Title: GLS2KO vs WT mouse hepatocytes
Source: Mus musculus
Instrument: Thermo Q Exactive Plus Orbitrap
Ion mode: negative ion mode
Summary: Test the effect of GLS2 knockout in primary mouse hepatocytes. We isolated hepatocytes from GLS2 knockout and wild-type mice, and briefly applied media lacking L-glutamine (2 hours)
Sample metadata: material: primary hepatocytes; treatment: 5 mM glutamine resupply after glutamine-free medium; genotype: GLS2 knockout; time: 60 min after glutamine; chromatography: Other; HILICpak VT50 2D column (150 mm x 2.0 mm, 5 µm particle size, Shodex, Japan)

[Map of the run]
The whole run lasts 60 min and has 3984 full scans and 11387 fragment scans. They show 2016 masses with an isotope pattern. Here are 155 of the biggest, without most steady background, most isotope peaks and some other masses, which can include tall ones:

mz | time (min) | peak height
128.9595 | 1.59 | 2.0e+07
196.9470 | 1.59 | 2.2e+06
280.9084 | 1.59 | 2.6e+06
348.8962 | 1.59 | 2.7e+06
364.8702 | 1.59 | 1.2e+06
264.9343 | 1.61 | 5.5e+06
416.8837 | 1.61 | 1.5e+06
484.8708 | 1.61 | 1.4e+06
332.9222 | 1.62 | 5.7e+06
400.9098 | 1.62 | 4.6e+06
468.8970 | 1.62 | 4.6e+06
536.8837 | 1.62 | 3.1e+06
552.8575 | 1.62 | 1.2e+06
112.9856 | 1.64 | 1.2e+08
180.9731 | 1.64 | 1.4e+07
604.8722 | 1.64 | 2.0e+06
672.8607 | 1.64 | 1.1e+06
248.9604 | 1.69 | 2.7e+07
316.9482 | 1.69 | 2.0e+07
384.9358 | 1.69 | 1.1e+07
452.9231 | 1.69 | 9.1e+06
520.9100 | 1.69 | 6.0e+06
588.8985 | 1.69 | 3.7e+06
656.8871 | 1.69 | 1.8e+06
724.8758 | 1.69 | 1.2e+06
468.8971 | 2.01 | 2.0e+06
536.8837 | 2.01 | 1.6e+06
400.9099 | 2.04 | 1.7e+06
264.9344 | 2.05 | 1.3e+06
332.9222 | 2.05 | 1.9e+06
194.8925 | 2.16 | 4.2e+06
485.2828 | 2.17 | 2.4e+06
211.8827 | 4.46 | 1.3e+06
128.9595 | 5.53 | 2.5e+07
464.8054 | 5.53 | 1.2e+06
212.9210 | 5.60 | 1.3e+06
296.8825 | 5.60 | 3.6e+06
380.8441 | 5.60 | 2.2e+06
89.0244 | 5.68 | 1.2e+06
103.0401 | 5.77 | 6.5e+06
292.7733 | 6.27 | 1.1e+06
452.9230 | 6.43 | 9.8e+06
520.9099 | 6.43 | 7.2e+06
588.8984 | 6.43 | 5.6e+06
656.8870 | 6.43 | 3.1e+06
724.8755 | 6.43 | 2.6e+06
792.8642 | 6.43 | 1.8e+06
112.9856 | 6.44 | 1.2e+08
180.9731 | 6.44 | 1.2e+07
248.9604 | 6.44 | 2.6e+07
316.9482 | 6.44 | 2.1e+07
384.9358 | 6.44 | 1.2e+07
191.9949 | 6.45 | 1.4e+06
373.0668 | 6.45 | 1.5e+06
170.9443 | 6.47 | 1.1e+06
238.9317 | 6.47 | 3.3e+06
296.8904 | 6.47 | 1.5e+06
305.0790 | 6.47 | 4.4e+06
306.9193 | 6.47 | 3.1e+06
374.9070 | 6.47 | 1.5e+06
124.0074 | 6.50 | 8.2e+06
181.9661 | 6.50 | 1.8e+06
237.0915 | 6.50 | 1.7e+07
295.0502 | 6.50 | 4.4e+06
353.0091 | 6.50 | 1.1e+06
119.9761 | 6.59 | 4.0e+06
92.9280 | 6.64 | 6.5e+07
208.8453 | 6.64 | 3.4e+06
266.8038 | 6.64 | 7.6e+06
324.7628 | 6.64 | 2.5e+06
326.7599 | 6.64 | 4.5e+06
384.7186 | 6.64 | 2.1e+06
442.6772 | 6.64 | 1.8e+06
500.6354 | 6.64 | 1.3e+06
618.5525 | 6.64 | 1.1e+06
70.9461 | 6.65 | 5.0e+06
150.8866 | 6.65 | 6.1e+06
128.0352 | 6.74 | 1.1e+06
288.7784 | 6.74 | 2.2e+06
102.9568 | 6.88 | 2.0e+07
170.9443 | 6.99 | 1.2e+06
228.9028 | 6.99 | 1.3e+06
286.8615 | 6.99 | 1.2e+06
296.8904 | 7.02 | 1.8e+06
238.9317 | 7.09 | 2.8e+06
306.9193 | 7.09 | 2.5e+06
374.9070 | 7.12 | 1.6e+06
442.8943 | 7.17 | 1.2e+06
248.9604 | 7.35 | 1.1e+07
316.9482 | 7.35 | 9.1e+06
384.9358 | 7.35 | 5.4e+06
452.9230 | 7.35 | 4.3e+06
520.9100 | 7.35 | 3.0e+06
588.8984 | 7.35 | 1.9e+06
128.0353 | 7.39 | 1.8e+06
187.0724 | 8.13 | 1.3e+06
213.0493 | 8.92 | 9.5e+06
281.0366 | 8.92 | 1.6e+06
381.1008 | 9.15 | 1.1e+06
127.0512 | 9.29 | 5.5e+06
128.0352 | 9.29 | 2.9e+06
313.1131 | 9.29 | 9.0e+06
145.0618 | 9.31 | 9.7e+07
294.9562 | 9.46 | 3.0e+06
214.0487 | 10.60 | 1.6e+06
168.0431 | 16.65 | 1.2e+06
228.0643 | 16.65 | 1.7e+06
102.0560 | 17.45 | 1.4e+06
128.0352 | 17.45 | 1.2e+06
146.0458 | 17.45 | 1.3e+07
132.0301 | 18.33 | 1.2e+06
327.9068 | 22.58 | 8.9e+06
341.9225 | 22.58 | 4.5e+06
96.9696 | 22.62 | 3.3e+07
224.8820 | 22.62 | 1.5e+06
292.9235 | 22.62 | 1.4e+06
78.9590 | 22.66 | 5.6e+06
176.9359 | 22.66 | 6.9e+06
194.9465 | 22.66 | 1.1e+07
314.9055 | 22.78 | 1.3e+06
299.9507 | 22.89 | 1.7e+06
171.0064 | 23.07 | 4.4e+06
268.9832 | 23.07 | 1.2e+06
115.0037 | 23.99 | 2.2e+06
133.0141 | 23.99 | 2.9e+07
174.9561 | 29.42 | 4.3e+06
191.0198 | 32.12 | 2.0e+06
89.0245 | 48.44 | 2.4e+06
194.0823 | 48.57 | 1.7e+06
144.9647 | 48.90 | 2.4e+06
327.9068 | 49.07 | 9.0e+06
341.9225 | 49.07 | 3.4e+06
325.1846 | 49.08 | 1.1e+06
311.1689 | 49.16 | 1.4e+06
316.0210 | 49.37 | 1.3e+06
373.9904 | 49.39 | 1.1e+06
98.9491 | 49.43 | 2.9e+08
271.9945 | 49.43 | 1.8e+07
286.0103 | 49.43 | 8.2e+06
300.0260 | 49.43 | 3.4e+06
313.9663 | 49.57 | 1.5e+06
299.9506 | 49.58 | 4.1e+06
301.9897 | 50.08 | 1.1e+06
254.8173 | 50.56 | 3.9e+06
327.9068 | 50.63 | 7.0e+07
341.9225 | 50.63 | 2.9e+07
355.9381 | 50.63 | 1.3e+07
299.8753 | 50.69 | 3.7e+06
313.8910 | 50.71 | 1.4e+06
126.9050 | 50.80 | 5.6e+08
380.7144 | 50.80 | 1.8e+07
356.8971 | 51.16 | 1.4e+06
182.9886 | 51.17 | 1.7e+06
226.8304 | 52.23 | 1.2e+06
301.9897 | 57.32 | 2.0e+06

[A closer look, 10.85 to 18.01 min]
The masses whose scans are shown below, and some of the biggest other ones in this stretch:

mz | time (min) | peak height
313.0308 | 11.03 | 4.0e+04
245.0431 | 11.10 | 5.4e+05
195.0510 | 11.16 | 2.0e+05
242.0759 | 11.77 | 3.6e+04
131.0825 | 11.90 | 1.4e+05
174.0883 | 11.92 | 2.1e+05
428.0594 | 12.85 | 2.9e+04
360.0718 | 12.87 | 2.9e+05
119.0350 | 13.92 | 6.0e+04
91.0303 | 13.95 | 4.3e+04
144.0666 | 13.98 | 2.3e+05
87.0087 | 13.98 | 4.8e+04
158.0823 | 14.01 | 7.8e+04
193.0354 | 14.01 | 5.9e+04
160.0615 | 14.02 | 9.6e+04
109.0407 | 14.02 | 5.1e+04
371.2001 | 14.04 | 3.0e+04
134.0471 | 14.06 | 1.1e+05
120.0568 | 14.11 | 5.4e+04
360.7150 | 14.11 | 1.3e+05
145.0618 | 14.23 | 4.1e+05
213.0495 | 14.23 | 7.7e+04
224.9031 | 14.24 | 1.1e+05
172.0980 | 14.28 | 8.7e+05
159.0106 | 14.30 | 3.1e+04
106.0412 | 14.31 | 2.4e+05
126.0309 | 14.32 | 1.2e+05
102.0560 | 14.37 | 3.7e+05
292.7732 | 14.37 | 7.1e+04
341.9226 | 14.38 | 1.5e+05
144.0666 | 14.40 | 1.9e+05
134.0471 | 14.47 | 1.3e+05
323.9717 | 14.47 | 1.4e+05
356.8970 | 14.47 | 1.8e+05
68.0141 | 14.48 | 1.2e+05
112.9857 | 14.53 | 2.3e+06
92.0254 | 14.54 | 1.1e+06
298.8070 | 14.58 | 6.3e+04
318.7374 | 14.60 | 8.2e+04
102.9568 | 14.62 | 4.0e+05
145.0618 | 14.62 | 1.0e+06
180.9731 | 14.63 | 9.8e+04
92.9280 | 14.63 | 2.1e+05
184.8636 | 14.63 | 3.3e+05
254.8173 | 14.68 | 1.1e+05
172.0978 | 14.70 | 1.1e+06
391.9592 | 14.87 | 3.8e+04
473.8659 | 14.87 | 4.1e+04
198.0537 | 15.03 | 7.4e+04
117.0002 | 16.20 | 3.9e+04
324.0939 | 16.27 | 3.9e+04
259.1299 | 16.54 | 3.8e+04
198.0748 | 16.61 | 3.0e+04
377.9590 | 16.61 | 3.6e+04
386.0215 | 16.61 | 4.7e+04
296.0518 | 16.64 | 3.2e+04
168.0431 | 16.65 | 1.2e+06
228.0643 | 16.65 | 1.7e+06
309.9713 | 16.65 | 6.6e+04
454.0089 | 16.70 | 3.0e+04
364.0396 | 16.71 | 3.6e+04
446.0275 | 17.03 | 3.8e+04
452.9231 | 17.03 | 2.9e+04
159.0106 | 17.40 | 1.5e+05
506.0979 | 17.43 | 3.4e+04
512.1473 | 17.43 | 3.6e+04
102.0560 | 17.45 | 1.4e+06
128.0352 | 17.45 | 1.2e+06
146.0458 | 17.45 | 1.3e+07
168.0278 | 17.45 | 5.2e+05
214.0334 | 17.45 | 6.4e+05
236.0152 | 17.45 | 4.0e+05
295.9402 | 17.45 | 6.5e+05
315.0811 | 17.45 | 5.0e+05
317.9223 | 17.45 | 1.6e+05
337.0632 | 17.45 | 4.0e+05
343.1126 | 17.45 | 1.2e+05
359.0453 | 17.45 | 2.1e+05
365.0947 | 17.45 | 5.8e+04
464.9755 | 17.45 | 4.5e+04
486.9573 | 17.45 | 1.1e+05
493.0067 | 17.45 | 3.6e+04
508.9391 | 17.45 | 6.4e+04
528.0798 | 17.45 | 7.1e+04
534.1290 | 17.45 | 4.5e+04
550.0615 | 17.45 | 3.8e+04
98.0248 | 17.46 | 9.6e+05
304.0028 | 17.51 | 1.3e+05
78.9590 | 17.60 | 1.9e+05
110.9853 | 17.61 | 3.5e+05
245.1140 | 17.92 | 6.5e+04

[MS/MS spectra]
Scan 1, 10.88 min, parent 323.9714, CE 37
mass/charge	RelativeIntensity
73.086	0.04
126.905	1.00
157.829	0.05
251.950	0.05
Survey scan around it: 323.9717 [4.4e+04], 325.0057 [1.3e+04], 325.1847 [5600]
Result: Reads as inorganic or metal-containing ion. (p = 0.65)

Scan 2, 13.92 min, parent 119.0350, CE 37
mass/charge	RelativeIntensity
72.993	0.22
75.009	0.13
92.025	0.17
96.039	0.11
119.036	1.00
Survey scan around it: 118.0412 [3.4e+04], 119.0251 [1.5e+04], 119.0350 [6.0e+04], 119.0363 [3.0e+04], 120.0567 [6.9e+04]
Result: Composition C4H7O4-; not identified further. (p = 1.00).
Fragment ions:
119.036 C4H7O4- precursor
75.009 C2H3O3- (C2H4O lost)
72.993 C2HO3- (C2H6O lost)

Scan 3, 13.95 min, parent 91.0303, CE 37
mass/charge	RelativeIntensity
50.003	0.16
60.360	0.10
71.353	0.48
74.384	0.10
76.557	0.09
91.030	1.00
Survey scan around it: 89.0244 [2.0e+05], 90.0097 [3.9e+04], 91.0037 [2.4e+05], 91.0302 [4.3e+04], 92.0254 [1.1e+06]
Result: Composition C5H3N2-; not identified further. This ion alone may not settle the call. The spectrum may be mixed.

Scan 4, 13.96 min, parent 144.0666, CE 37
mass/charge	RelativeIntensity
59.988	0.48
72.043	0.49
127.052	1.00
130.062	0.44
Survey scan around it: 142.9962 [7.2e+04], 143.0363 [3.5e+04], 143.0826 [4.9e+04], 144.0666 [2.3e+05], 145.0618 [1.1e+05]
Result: Best ion formula, uncertain: C6H10NO3-. Much of the strong signal is not assigned to this ion.

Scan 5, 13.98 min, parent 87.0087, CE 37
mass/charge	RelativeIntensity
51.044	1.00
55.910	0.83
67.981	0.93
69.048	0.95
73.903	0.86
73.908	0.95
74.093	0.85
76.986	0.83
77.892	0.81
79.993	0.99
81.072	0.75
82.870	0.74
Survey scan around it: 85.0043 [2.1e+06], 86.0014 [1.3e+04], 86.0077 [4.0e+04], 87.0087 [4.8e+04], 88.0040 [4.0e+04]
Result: Best ion formula, uncertain: C3H3O3-. Much of the strong signal is not assigned to this ion.

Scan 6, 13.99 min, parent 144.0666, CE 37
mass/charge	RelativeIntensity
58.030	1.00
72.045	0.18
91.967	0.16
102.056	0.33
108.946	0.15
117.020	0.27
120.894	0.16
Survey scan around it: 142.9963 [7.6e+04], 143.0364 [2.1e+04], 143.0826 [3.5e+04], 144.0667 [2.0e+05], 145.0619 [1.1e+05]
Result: C6H10NO3-; most likely C6H11NO3 as [M-H]-. No structure assigned. (p = 0.96). Likely class: Carboxylic acids and derivatives.
Candidates for C6H11NO3 [M-H]-, with the chance of each:
4-acetamidobutanoate, CC(=O)NCCCC(=O)O: 0.30
3-acetamidobutanoic acid, CC(=O)NC(C)CC(=O)O: 0.12
2-acetamidobutanoic acid, CCC(NC(C)=O)C(=O)O: 0.06
none of these: 0.52
Fragment ions:
102.056 C4H8NO2- (C2H2O lost)
72.045 C3H6NO- (C3H4O2 lost)
58.030 C2H4NO- (C4H6O2 lost)

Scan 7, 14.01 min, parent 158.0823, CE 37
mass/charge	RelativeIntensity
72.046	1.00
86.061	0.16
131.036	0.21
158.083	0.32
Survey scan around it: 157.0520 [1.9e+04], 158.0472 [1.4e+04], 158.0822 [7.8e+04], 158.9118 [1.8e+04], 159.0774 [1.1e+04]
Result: C7H12NO3-; most likely C7H13NO3 as [M-H]-. No structure assigned. (p = 0.98).
Fragment ions:
158.083 C7H12NO3- precursor
86.061 C4H8NO- (C3H4O2 lost)
72.046 C3H6NO- (C4H6O2 lost)

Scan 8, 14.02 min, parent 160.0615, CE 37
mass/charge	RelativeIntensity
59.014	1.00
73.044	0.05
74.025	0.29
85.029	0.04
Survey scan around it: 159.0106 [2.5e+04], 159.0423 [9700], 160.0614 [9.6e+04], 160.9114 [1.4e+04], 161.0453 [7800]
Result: Composition C6H10NO4-; not identified further. (p = 1.00).
Fragment ions:
85.029 C4H5O2- (C2H5NO2 lost)
74.025 C2H4NO2- (C4H6O2 lost)
59.014 C2H3O2-

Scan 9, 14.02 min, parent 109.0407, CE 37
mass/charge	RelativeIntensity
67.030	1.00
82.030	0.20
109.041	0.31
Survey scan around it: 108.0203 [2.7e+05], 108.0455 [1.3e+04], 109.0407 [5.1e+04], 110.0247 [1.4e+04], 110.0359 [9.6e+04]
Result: C5H5N2O-; most likely C5H6N2O as [M-H]-. No structure assigned. (p = 0.98).
Candidates for C5H6N2O [M-H]-, with the chance of each:
N-[(Z)-2-cyanoethenyl]acetamide, CC(=O)NC=CC#N: 0.31
N-(1-cyanoethenyl)acetamide, C=C(C#N)NC(C)=O: 0.12
1-Acetylimidazole, CC(=O)n1ccnc1: 0.04
none of these: 0.53
Fragment ions:
109.041 C5H5N2O- precursor
82.030 C4H4NO- (HCN lost)
67.030 C3H3N2- (C2H2O lost)

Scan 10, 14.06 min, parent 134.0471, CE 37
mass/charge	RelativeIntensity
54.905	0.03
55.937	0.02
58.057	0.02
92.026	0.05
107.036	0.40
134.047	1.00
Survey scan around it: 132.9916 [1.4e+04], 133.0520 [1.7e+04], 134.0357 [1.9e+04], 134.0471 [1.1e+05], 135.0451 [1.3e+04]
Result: Composition C5H4N5-; not identified further. (p = 1.00).
Fragment ions:
134.047 C5H4N5- precursor
107.036 C4H3N4- (HCN lost)
92.026 C4H2N3- (CH2N2 lost)

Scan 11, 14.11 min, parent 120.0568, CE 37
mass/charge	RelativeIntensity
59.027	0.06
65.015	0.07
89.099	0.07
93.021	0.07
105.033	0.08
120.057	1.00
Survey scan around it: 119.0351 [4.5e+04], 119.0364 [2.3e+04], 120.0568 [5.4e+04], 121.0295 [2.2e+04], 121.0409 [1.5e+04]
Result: Composition C6H6N3-; not identified further.

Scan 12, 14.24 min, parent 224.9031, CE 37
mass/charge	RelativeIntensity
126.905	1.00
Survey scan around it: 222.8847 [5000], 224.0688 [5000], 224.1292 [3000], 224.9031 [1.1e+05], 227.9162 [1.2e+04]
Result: Reads as inorganic or metal-containing ion. (p = 0.65)

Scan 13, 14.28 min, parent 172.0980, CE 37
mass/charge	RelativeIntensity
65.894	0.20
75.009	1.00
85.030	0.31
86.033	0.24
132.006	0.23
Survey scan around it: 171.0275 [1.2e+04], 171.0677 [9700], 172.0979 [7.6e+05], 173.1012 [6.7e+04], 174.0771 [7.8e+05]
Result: C8H14NO3-; most likely C8H15NO3 as [M-H]-. No structure assigned. (p = 0.89).
Fragment ions:
85.030 C4H5O2- (C4H9NO lost)
75.009 C2H3O3- (C6H11N lost)

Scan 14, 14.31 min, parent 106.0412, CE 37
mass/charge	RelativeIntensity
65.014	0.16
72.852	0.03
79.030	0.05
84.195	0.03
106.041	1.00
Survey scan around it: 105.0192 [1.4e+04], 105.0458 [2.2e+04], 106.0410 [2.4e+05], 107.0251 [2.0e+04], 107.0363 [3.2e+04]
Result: Composition C5H4N3-; not identified further. (p = 1.00).
Fragment ions:
106.041 C5H4N3- precursor
79.030 C4H3N2- (HCN lost)
65.014 C3HN2- (C2H3N lost)

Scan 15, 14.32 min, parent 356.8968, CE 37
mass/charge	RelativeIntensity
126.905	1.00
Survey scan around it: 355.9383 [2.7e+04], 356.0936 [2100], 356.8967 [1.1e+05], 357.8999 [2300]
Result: Reads as inorganic or metal-containing ion. (p = 0.65)

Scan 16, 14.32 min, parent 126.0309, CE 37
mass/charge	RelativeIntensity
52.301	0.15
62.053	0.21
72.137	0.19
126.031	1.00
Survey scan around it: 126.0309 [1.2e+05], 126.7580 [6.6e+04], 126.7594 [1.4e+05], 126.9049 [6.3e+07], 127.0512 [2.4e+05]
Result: Composition C4H4N3O2-; not identified further. This ion alone may not settle the call.

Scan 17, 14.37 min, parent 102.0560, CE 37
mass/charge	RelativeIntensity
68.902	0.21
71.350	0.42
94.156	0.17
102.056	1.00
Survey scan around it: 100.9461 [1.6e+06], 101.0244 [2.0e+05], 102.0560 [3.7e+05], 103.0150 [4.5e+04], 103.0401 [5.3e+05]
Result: Composition C4H8NO2-; not identified further. May be an in-source fragment.

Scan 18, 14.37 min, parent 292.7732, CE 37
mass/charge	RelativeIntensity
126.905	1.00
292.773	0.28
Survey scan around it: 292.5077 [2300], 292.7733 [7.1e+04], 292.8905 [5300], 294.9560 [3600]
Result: Reads as inorganic or metal-containing ion. (p = 0.65)

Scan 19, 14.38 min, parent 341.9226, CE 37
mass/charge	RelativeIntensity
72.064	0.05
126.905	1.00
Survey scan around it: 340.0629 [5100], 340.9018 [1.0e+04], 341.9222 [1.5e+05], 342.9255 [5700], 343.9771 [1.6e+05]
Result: Reads as inorganic or metal-containing ion. (p = 0.65)

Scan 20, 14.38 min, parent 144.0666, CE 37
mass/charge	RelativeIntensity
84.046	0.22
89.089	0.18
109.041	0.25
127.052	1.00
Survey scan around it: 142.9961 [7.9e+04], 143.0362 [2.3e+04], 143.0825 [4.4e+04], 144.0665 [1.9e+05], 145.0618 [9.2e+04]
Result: Composition C6H10NO3-; not identified further. Much of the strong signal is not assigned to this ion.

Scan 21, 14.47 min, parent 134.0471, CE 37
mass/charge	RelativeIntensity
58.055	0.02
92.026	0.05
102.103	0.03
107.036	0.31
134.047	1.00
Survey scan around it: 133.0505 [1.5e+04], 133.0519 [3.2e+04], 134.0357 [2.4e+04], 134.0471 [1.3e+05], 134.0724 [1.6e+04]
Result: Tentatively Adenine, Nc1nc[nH]c2ncnc1-2 or a related isomer (C5H5N5, [M-H]-). (p = 0.70).
Candidates for C5H5N5 [M-H]-, with the chance of each:
Adenine, Nc1nc[nH]c2ncnc1-2: 0.39
1,6-dihydroimidazo[4,5-e][1,2,4]triazepine, C1=NNC=Nc2nc[nH]c21: 0.07
2-Aminopurine, Nc1ncc2[nH]cnc2n1: 0.04
3H-imidazo[4,5-b]pyrazin-5-amine, Nc1cnc2nc[nH]c2n1: 0.03
none of these: 0.47
Fragment ions:
134.047 C5H4N5- precursor
107.036 C4H3N4- (HCN lost)
92.026 C4H2N3- (CH2N2 lost)

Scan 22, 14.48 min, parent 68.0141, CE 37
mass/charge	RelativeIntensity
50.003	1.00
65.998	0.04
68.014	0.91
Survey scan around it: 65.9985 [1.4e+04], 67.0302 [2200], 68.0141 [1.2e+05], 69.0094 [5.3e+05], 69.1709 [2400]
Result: C3H2NO-; most likely C3H3NO as [M-H]-. No structure assigned. (p = 0.91).
Fragment ions:
68.014 C3H2NO- precursor
50.003 C3N- (H2O lost)

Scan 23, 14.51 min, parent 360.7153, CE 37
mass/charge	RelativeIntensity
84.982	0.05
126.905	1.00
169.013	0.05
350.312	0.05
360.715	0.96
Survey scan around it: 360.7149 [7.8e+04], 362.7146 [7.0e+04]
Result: Reads as inorganic or metal-containing ion. (p = 0.65)

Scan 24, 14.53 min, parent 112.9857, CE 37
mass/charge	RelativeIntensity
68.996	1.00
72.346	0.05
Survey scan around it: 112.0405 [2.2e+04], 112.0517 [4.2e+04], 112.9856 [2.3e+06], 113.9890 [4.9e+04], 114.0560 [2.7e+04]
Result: C2F3O2-; most likely C2HF3O2 as [M-H]-. No structure assigned. (p = 0.92). Likely class: Carboxylic acids and derivatives. This scan alone may not settle the call.
Candidates for C2HF3O2 [M-H]-, with the chance of each:
Trifluoroacetic acid, O=C(O)C(F)(F)F: 0.44
2,2-difluoro-2-hydroxyacetyl fluoride, O=C(F)C(O)(F)F: 0.12
fluoro 2,2-difluoroacetate, O=C(OF)C(F)F: 0.03
none of these: 0.41
Fragment ions:
68.996 CF3- (CO2 lost)

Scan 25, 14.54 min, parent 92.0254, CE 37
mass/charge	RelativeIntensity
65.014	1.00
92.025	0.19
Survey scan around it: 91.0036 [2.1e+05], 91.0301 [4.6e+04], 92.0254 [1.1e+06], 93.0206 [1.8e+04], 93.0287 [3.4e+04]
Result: C4H2N3-; most likely C4H3N3 as [M-H]-. No structure assigned. (p = 0.99).
Candidates for C4H3N3 [M-H]-, with the chance of each:
2-(aminomethylidene)propanedinitrile, N#CC(C#N)=CN: 0.47
2-aminobut-2-enedinitrile, N#CC=C(N)C#N: 0.05
1H-pyrazole-4-carbonitrile, N#Cc1cn[nH]c1: 0.04
none of these: 0.44
Fragment ions:
92.025 C4H2N3- precursor
65.014 C3HN2- (HCN lost)

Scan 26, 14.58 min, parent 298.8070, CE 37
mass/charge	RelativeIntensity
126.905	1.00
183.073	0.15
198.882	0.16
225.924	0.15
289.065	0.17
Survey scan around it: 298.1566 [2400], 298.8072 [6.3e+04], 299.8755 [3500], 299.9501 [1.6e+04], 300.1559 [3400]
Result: Reads as inorganic or metal-containing ion. (p = 0.65)

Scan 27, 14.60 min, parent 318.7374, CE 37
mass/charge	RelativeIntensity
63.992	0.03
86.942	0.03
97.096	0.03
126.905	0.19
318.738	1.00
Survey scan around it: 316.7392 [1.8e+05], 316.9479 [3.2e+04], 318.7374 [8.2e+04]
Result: Reads as inorganic or metal-containing ion. (p = 0.65)

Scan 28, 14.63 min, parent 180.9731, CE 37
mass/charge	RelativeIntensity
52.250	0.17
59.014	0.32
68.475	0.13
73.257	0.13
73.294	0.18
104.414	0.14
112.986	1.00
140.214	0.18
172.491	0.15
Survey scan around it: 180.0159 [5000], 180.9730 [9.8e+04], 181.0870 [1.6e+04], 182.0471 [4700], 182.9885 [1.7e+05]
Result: Reads as salt cluster ion (C3H3O6Na2-). (p = 0.97)

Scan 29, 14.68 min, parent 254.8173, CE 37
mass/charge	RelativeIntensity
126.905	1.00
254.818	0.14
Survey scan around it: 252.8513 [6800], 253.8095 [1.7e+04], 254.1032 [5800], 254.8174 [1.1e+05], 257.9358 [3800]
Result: Reads as inorganic or metal-containing ion. (p = 0.65)

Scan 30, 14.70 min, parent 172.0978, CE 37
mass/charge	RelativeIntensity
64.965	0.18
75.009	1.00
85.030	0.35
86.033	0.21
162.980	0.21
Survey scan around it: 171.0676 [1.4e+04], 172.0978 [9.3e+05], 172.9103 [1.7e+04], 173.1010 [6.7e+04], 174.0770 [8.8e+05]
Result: C8H14NO3-; most likely C8H15NO3 as [M-H]-. No structure assigned. (p = 0.89).
Fragment ions:
85.030 C4H5O2- (C4H9NO lost)
75.009 C2H3O3- (C6H11N lost)

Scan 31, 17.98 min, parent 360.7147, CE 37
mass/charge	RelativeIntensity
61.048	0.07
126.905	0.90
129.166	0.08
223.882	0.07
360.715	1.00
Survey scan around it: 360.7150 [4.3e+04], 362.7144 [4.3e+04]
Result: Reads as inorganic or metal-containing ion. (p = 0.65)

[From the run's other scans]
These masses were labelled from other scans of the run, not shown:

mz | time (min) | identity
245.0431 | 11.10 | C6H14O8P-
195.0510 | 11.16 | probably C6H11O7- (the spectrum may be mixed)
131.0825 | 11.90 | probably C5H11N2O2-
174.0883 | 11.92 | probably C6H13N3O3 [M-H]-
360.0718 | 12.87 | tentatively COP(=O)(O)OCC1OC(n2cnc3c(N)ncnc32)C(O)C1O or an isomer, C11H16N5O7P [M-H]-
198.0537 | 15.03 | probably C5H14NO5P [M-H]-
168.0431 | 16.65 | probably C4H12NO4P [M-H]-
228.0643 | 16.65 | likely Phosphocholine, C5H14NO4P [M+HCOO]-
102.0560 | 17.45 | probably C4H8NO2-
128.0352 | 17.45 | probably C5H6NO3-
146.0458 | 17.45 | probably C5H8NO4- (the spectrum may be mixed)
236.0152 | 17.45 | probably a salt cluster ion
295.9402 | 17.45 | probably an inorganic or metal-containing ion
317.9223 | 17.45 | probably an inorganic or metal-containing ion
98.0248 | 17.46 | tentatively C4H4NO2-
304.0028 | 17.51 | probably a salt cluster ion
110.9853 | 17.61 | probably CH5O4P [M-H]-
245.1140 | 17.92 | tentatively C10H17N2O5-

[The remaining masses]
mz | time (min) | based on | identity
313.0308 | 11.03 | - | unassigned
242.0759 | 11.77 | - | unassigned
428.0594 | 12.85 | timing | probably [M-H+HCOONa]- of the molecule that gives 360.0718 (tentatively COP(=O)(O)OCC1OC(n2cnc3c(N)ncnc32)C(O)C1O or an isomer)
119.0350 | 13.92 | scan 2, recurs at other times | C4H7O4- (perhaps background, or a peak's tail)
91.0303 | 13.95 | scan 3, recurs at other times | probably C5H3N2- (the spectrum may be mixed) (perhaps background, or a peak's tail)
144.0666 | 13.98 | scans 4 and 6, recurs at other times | probably C6H11NO3 [M-H]- (perhaps background, or a peak's tail)
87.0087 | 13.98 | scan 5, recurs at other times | tentatively C3H3O3- (the spectrum may be mixed) (perhaps background, or a peak's tail)
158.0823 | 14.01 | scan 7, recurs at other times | probably C7H13NO3 [M-H]- (perhaps background, or a peak's tail)
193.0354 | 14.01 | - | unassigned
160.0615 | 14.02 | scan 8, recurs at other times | C6H10NO4- (perhaps background, or a peak's tail)
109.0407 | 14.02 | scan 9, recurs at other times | probably C5H6N2O [M-H]- (perhaps background, or a peak's tail)
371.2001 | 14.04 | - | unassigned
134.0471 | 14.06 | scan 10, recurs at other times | C5H4N5- (perhaps background, or a peak's tail)
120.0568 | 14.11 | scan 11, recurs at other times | probably C6H6N3- (perhaps background, or a peak's tail)
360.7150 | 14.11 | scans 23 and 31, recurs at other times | probably an inorganic or metal-containing ion (perhaps background, or a peak's tail)
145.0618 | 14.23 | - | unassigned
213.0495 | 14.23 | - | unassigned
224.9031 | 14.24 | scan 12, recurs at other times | probably an inorganic or metal-containing ion (perhaps background, or a peak's tail)
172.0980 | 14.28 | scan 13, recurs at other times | probably C8H15NO3 [M-H]- (perhaps background, or a peak's tail)
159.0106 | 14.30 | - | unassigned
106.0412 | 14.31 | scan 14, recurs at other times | C5H4N3- (perhaps background, or a peak's tail)
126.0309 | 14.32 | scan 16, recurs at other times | probably C4H4N3O2- (perhaps background, or a peak's tail)
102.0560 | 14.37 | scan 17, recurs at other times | probably C4H8NO2- (perhaps background, or a peak's tail)
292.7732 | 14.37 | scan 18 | probably an inorganic or metal-containing ion
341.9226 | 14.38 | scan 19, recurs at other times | probably an inorganic or metal-containing ion (perhaps background, or a peak's tail)
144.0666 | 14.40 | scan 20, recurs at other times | probably C6H10NO3- (the spectrum may be mixed) (perhaps background, or a peak's tail)
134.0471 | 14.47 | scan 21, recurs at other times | tentatively Adenine or an isomer, C5H5N5 [M-H]- (perhaps background, or a peak's tail)
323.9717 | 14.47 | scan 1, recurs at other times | probably an inorganic or metal-containing ion (perhaps background, or a peak's tail)
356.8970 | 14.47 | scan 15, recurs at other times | probably an inorganic or metal-containing ion (perhaps background, or a peak's tail)
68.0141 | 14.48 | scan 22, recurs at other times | probably C3H3NO [M-H]- (perhaps background, or a peak's tail)
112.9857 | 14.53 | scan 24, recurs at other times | probably C2HF3O2 [M-H]- (perhaps background, or a peak's tail)
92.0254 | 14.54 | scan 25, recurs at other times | probably C4H3N3 [M-H]- (perhaps background, or a peak's tail)
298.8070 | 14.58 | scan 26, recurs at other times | probably an inorganic or metal-containing ion (perhaps background, or a peak's tail)
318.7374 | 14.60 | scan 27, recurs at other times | probably an inorganic or metal-containing ion (perhaps background, or a peak's tail)
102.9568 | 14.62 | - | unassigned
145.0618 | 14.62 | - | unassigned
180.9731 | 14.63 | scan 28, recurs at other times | probably a salt cluster ion (perhaps background, or a peak's tail)
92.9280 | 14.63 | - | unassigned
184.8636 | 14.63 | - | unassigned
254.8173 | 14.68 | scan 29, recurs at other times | probably an inorganic or metal-containing ion (perhaps background, or a peak's tail)
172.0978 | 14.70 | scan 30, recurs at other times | probably C8H15NO3 [M-H]- (perhaps background, or a peak's tail)
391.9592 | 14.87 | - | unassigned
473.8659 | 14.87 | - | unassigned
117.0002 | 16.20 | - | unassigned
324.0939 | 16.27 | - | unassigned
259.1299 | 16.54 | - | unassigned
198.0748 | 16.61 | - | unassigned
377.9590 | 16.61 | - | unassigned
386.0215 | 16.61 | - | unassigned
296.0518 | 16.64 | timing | probably [M+HCOO+HCOONa]- of the molecule that gives 228.0643 (likely Phosphocholine)
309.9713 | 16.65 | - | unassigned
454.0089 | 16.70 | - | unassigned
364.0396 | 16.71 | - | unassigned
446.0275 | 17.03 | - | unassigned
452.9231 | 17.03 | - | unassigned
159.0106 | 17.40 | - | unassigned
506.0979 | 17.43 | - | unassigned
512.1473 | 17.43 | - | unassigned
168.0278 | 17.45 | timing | probably [M+Na-2H]- of the molecule that gives 146.0458 (C5H9NO4)
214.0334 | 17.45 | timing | probably [M-H+HCOONa]- of the molecule that gives 146.0458 (C5H9NO4)
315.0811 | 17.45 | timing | probably [2M+Na-2H]- of the molecule that gives 146.0458 (C5H9NO4)
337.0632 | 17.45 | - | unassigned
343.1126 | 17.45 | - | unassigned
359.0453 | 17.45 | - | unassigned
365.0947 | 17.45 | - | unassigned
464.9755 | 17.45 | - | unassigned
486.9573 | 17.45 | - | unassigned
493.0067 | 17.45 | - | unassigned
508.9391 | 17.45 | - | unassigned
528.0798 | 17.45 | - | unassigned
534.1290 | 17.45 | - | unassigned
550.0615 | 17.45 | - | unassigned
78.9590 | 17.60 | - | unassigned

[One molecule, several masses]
- At 12.87 min, 2 masses probably come from one molecule, tentatively COP(=O)(O)OCC1OC(n2cnc3c(N)ncnc32)C(O)C1O or an isomer (C11H16N5O7P): 360.0718 [M-H]- and 428.0594 [M-H+HCOONa]-.
- At 16.65 min, 2 masses probably come from one molecule, likely Phosphocholine (C5H14NO4P): 228.0643 [M+HCOO]- and 296.0518 [M+HCOO+HCOONa]-.
- At 17.45 min, 4 masses probably come from one molecule, C5H9NO4: 146.0458 [M-H]-, 168.0278 [M+Na-2H]-, 214.0334 [M-H+HCOONa]- and 315.0811 [2M+Na-2H]-.